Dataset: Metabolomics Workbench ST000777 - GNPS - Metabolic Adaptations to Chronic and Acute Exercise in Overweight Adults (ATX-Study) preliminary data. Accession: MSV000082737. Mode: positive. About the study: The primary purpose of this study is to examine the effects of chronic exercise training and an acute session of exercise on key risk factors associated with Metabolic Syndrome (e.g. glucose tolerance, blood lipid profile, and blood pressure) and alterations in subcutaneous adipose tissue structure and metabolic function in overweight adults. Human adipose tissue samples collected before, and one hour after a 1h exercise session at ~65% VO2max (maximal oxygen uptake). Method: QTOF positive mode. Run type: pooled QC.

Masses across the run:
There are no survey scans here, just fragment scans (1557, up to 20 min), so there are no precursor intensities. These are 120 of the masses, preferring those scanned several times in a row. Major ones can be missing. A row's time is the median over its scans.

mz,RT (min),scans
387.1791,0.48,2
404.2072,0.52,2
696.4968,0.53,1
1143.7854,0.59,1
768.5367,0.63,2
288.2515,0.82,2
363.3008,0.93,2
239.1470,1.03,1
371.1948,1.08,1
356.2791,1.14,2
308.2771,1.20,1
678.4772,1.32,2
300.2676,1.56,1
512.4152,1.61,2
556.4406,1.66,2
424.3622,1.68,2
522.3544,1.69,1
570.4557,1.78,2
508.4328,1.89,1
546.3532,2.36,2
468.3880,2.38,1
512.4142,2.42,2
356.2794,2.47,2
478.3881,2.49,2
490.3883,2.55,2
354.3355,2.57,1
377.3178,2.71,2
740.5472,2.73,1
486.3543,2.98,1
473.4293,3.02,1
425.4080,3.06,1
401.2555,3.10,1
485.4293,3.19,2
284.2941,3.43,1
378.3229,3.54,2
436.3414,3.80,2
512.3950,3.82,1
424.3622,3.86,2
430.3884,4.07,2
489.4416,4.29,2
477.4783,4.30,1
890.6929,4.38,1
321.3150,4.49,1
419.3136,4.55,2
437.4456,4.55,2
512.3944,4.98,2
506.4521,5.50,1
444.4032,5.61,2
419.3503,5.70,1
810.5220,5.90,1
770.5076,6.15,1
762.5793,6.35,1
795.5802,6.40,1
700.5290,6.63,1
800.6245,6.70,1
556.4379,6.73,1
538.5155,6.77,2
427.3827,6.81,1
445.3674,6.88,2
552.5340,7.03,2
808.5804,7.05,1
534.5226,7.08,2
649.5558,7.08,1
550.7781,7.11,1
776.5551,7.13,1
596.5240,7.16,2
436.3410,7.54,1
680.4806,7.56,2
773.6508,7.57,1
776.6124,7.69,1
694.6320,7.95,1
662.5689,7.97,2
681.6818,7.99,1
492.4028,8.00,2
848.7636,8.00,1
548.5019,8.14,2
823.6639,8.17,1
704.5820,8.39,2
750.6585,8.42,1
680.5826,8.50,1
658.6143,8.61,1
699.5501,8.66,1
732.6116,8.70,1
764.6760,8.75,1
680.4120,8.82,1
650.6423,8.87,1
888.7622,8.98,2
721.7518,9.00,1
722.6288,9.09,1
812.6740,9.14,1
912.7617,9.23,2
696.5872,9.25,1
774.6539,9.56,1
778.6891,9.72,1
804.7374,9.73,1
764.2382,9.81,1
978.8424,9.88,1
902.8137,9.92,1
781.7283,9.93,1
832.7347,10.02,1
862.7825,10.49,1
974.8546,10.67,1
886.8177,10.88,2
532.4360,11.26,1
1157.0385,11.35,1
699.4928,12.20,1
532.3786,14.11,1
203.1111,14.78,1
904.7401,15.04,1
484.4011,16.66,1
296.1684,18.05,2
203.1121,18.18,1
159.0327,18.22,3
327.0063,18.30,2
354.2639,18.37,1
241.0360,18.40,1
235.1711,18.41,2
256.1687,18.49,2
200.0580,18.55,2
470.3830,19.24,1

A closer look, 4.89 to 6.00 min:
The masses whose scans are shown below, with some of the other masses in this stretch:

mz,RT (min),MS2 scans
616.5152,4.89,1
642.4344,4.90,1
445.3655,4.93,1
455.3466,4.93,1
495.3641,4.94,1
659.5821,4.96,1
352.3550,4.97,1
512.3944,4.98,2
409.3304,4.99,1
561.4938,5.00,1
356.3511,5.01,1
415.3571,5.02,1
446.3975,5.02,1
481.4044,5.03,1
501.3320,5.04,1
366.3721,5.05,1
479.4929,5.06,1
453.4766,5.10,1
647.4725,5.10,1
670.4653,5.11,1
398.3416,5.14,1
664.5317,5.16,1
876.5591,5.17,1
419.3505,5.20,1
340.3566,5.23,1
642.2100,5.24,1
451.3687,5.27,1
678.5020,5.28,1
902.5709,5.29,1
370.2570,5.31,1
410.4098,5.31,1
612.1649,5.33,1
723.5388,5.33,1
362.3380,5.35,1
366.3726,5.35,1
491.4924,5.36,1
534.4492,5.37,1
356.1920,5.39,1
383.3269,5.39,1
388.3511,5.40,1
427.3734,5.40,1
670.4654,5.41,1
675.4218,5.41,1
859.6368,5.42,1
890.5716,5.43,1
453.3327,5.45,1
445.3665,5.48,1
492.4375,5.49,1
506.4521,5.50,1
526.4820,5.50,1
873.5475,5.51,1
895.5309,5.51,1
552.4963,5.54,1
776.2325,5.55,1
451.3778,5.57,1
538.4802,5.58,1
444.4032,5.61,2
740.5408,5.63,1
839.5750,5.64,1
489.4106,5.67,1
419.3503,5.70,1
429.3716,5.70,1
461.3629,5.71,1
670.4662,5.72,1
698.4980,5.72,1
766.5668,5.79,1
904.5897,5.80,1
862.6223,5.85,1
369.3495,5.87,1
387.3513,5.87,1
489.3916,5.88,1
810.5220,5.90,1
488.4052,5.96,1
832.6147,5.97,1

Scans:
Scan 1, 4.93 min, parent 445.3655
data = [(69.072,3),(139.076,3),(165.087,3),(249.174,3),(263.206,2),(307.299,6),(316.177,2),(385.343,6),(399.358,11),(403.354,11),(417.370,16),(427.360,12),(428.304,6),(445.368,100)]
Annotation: The ion is C29H49O3+. This scan alone may not settle the call.

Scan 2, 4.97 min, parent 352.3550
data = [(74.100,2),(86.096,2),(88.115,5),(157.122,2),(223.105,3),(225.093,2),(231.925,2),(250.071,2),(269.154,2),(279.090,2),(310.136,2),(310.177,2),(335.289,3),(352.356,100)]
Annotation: By mass alone: 86.096 C5H12N+. Possible markers: 86.096 (leucine or isoleucine immonium).

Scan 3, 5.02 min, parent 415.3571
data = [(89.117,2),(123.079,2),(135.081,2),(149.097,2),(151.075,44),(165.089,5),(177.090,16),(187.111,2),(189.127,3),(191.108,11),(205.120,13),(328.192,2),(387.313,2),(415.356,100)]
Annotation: Tentative composition C28H47O2+. This scan alone may not settle the call.

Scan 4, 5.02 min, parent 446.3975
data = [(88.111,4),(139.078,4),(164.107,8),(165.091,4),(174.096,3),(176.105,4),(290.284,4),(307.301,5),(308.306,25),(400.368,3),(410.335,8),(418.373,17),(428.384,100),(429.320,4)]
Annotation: Tentative composition C29H52NO2+. This scan alone may not settle the call.

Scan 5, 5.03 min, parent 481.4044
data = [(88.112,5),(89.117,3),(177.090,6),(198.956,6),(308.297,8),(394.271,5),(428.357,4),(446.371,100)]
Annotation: Losses from the precursor: H2O + NH3 to 446.371. By mass alone: 88.112 C5H14N+.

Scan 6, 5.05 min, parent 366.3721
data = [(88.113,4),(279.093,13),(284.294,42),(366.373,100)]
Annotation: Tentatively N-cyclohexyloctadecanamide, CCCCCCCCCCCCCCCCCC(=O)NC1CCCCC1 or a related isomer (C24H47NO, [M+H]+).
Fragment ions:
  m/z 284.294 C18H38NO+ (loss of C6H10)
  m/z 366.373 C24H48NO+ (precursor)

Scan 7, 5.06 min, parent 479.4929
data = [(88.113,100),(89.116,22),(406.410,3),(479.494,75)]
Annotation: C31H63N2O+; most likely C31H62N2O as [M+H]+. No structure assigned. This scan alone may not settle the call.
Fragment ions:
  m/z 88.113 C5H14N+
  m/z 479.494 C31H63N2O+ (precursor)
Chance of each structure for C31H62N2O [M+H]+:
  CCCCCCCCCCCCCCCCCCCCCC(=O)NC1CC(C)(C)NC(C)(C)C1 (in silico) (0.16)
  not listed (0.84)

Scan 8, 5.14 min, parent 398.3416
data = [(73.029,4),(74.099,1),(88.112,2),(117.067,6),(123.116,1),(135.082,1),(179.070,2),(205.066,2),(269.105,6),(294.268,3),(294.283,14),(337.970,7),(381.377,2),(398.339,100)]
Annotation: By mass alone: 123.116 C9H15+, 88.112 C5H14N+.

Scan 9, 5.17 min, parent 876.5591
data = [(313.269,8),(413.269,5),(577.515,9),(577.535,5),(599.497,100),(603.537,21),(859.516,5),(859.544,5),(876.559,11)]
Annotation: A weak lead: PI 36:4, C45H79O13P, [M+NH4]+.
Fragment ions:
  m/z 603.537 C39H71O4+
  m/z 876.559 C45H83NO13P+ (precursor)

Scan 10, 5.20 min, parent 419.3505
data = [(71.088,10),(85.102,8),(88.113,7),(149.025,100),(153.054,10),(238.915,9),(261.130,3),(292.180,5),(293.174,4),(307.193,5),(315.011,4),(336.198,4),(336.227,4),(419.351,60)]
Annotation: C27H47O3+; most likely C27H46O3 as [M+H]+. No structure assigned.

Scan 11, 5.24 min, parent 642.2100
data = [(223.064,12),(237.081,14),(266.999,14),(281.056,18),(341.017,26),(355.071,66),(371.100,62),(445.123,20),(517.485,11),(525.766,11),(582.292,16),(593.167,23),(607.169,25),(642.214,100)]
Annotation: Likely siloxane background ion.

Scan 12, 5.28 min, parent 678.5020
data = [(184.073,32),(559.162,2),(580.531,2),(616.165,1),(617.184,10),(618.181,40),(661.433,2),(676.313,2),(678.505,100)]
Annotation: phosphatidylcholine; PC 28:0; C36H72NO8P; [M+H]+.
Fragment ions:
  m/z 184.073 C5H15NO4P+
  m/z 580.531 C36H70NO4+ (loss of H3PO4)
  m/z 678.505 C36H73NO8P+ (precursor)

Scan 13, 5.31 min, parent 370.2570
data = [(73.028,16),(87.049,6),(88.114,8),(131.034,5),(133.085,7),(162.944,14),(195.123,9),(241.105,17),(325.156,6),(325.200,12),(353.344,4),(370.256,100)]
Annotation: Losses from the precursor: C2H7N to 325.200. By mass alone: 73.028 C3H5O2+.

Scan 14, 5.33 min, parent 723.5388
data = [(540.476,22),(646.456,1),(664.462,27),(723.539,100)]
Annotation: Tentative composition C39H77N2NaO6P+. This scan alone may not settle the call.

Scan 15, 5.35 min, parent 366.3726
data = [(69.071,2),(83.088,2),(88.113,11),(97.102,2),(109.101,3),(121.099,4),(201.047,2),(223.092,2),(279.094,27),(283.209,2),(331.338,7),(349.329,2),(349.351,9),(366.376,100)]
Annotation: Losses from the precursor: H2O + NH3 to 331.338. By mass alone: 109.101 C8H13+, 97.102 C7H13+.

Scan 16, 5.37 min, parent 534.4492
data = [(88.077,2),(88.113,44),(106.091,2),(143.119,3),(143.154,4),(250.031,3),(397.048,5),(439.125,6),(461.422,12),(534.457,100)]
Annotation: By mass alone: 143.154 C8H19N2+, 88.113 C5H14N+.

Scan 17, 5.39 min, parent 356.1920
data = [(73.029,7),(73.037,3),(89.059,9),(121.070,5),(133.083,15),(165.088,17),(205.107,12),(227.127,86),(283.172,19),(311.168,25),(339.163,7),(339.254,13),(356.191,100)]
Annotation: By mass alone: 89.059 C4H9O2+, 73.029 C3H5O2+.

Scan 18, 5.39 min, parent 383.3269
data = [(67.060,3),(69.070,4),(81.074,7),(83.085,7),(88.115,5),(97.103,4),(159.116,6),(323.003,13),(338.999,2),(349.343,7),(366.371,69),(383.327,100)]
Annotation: By mass alone: 159.116 C12H15+, 83.085 C6H11+, 69.070 C5H9+.

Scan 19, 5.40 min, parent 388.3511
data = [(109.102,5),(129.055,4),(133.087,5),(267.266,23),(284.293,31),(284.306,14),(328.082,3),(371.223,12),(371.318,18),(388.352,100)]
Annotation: By mass alone: 129.055 C6H9O3+, 109.102 C8H13+.

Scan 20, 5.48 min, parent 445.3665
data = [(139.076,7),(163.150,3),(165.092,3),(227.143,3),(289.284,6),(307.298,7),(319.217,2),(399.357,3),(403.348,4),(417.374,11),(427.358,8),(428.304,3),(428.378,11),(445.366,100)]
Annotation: Tentative composition C29H49O3+.

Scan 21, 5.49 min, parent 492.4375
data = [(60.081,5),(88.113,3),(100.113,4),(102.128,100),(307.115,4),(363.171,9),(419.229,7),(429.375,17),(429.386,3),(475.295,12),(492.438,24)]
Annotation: Tentative composition C31H58NO3+. This scan alone may not settle the call.
Fragment ions:
  m/z 429.375 C29H49O2+
  m/z 492.438 C31H58NO3+ (precursor)

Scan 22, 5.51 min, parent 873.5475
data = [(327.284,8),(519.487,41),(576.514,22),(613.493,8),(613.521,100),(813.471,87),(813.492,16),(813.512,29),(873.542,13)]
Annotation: The ion is C46H82O13P+. This scan alone may not settle the call.

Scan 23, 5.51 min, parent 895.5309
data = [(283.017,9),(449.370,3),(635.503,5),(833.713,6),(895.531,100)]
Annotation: Probably PI 37:4, C46H81O13P, as [M+Na]+. Another ion of the same compound would help confirm this.

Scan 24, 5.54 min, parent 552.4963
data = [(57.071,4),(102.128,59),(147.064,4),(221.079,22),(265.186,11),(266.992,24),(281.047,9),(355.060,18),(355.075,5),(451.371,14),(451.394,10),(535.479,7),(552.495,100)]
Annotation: By mass alone: 102.128 C6H16N+, 57.071 C4H9+.

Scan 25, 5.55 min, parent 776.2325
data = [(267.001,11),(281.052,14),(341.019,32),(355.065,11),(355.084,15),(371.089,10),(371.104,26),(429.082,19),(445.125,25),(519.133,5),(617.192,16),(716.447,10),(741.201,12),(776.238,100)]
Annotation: Likely siloxane background ion.

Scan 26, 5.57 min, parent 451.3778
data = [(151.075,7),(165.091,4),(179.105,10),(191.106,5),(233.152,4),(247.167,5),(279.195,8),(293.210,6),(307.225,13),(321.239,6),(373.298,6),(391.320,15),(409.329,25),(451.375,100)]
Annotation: Tentative formulas, best first: C28H51O4+, score 0.55. If right, neutral C28H50O4, [M+H]+. If C28H51O4+: assigned ions: 409.329 C25H45O4+, 391.320 C25H43O3+, 307.225 C19H31O3+, 293.210 C18H29O3+, 279.195 C17H27O3+, 191.106 C12H15O2+, 165.091 C10H13O2+, 151.075 C9H11O2+.

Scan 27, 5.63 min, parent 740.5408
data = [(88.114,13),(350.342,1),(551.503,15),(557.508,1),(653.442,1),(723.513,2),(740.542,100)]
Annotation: Level 4: C38H79NO10P+.
Fragment ions:
  m/z 350.342 C23H44NO+
  m/z 551.503 C35H67O4+
  m/z 653.442 C33H66O10P+ (loss of C5H13N)
  m/z 740.542 C38H79NO10P+ (precursor)

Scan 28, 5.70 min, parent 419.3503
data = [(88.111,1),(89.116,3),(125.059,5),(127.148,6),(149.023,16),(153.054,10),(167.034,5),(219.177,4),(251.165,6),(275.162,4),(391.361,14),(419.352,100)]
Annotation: Tentative composition C27H47O3+.

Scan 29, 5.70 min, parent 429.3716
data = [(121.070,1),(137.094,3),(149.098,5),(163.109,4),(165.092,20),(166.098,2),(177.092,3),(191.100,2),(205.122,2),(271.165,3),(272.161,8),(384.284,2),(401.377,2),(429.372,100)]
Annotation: The ion is C29H49O2+.
Fragment ions:
  m/z 165.092 C10H13O2+
  m/z 166.098 C10H14O2+•
  m/z 177.092 C11H13O2+
  m/z 205.122 C13H17O2+
  m/z 401.377 C28H49O+ (loss of CO)
  m/z 429.372 C29H49O2+ (precursor)

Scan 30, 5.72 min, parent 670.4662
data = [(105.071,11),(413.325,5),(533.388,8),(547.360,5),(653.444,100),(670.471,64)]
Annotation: Tentatively CCCCCCCCCCCCCCCCCC(=O)OCC(O)C1OC(c2ccc(C)cc2)OC2COC(c3ccc(C)cc3)OC21 or a related isomer (C40H60O7, [M+NH4]+).
Fragment ions:
  m/z 413.325 C24H45O5+
  m/z 653.444 C40H61O7+ (loss of NH3)
  m/z 670.471 C40H64NO7+ (precursor)

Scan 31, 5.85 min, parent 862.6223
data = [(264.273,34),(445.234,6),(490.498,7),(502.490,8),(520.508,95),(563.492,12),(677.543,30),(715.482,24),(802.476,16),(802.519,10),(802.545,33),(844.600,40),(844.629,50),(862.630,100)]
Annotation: C46H88NO13+; most likely C46H87NO13 as [M+H]+. No structure assigned.

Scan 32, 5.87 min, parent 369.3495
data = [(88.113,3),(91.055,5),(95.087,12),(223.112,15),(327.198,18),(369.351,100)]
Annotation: Tentative composition C27H45+. May be an in-source fragment.

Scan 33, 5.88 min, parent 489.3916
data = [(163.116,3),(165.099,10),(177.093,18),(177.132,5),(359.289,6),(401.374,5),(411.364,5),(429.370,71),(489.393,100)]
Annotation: Tentative composition C31H53O4+. This scan alone may not settle the call.

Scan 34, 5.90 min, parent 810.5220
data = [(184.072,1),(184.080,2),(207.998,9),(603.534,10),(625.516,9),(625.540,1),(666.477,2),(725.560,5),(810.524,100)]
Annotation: Probably PS 36:2, C42H78NO10P, as [M+Na]+. Another ion of the same compound would help confirm this.
Fragment ions:
  m/z 207.998 C3H8NNaO6P+
  m/z 810.524 C42H78NNaO10P+ (precursor)

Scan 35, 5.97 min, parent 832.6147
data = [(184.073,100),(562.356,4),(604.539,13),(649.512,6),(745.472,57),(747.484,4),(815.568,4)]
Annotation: The ion is best explained as C49H87NO7P+.
Fragment ions:
  m/z 184.073 C5H15NO4P+

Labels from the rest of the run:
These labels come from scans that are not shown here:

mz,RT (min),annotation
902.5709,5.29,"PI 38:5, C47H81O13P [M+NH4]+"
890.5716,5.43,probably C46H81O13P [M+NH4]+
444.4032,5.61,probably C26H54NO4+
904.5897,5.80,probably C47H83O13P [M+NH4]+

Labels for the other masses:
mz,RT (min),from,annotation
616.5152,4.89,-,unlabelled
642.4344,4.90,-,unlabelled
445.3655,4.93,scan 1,probably C29H49O3+
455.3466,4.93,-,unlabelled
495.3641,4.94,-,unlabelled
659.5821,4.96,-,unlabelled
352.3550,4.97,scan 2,unlabelled
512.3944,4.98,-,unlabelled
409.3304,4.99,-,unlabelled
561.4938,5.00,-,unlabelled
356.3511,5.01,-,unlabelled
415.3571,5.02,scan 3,tentatively C28H47O2+
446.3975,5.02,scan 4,tentatively C29H52NO2+
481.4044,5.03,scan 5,unlabelled
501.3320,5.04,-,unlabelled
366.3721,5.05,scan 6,"tentatively N-cyclohexyloctadecanamide or an isomer, C24H47NO [M+H]+, usually a lab contaminant"
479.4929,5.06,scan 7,probably C31H62N2O [M+H]+
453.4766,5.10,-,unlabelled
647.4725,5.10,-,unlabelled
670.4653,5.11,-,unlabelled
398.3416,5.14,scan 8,unlabelled
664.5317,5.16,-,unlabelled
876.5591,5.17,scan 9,"tentatively PI 36:4, C45H79O13P [M+NH4]+"
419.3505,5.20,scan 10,probably C27H46O3 [M+H]+
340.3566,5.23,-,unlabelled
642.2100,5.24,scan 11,probably a siloxane background ion
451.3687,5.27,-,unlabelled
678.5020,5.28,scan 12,"PC 28:0, C36H72NO8P [M+H]+"
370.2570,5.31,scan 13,unlabelled
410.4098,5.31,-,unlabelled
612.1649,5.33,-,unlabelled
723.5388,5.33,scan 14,tentatively C39H77N2NaO6P+
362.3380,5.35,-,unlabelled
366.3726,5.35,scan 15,unlabelled
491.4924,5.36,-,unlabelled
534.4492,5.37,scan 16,unlabelled
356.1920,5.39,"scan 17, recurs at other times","unlabelled (perhaps background, or a peak's tail)"
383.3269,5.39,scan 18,unlabelled
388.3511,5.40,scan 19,unlabelled
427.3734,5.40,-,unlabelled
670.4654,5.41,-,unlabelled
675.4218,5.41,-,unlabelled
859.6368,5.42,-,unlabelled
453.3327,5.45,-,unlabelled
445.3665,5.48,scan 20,tentatively C29H49O3+
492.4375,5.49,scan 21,tentatively C31H58NO3+
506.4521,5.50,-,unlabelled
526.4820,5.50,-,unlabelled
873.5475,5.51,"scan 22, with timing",probably [M+H]+ of the molecule that gives 895.5309 (likely PI 37:4)
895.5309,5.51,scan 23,"likely PI 37:4, C46H81O13P [M+Na]+"
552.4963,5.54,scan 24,unlabelled
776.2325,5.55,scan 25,probably a siloxane background ion
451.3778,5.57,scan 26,unlabelled
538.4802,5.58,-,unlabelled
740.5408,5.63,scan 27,C38H79NO10P+
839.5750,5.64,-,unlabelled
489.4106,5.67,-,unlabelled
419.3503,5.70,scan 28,tentatively C27H47O3+
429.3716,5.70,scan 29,C29H49O2+
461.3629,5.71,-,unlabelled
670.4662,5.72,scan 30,"tentatively CCCCCCCCCCCCCCCCCC(=O)OCC(O)C1OC(c2ccc(C)cc2)OC2COC(c3ccc(C)cc3)OC21 or an isomer, C40H60O7 [M+NH4]+, usually a lab contaminant"
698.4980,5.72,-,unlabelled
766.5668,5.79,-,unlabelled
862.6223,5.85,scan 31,probably C46H87NO13 [M+H]+
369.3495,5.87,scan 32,tentatively C27H45+
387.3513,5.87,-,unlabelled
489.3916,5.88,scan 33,tentatively C31H53O4+
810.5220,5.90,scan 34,"likely PS 36:2, C42H78NO10P [M+Na]+"
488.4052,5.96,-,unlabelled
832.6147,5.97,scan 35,C49H87NO7P+

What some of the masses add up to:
- At 5.51 min, 2 masses probably come from one molecule, likely PI 37:4 (C46H81O13P): 895.5309 [M+Na]+ and 873.5475 [M+H]+.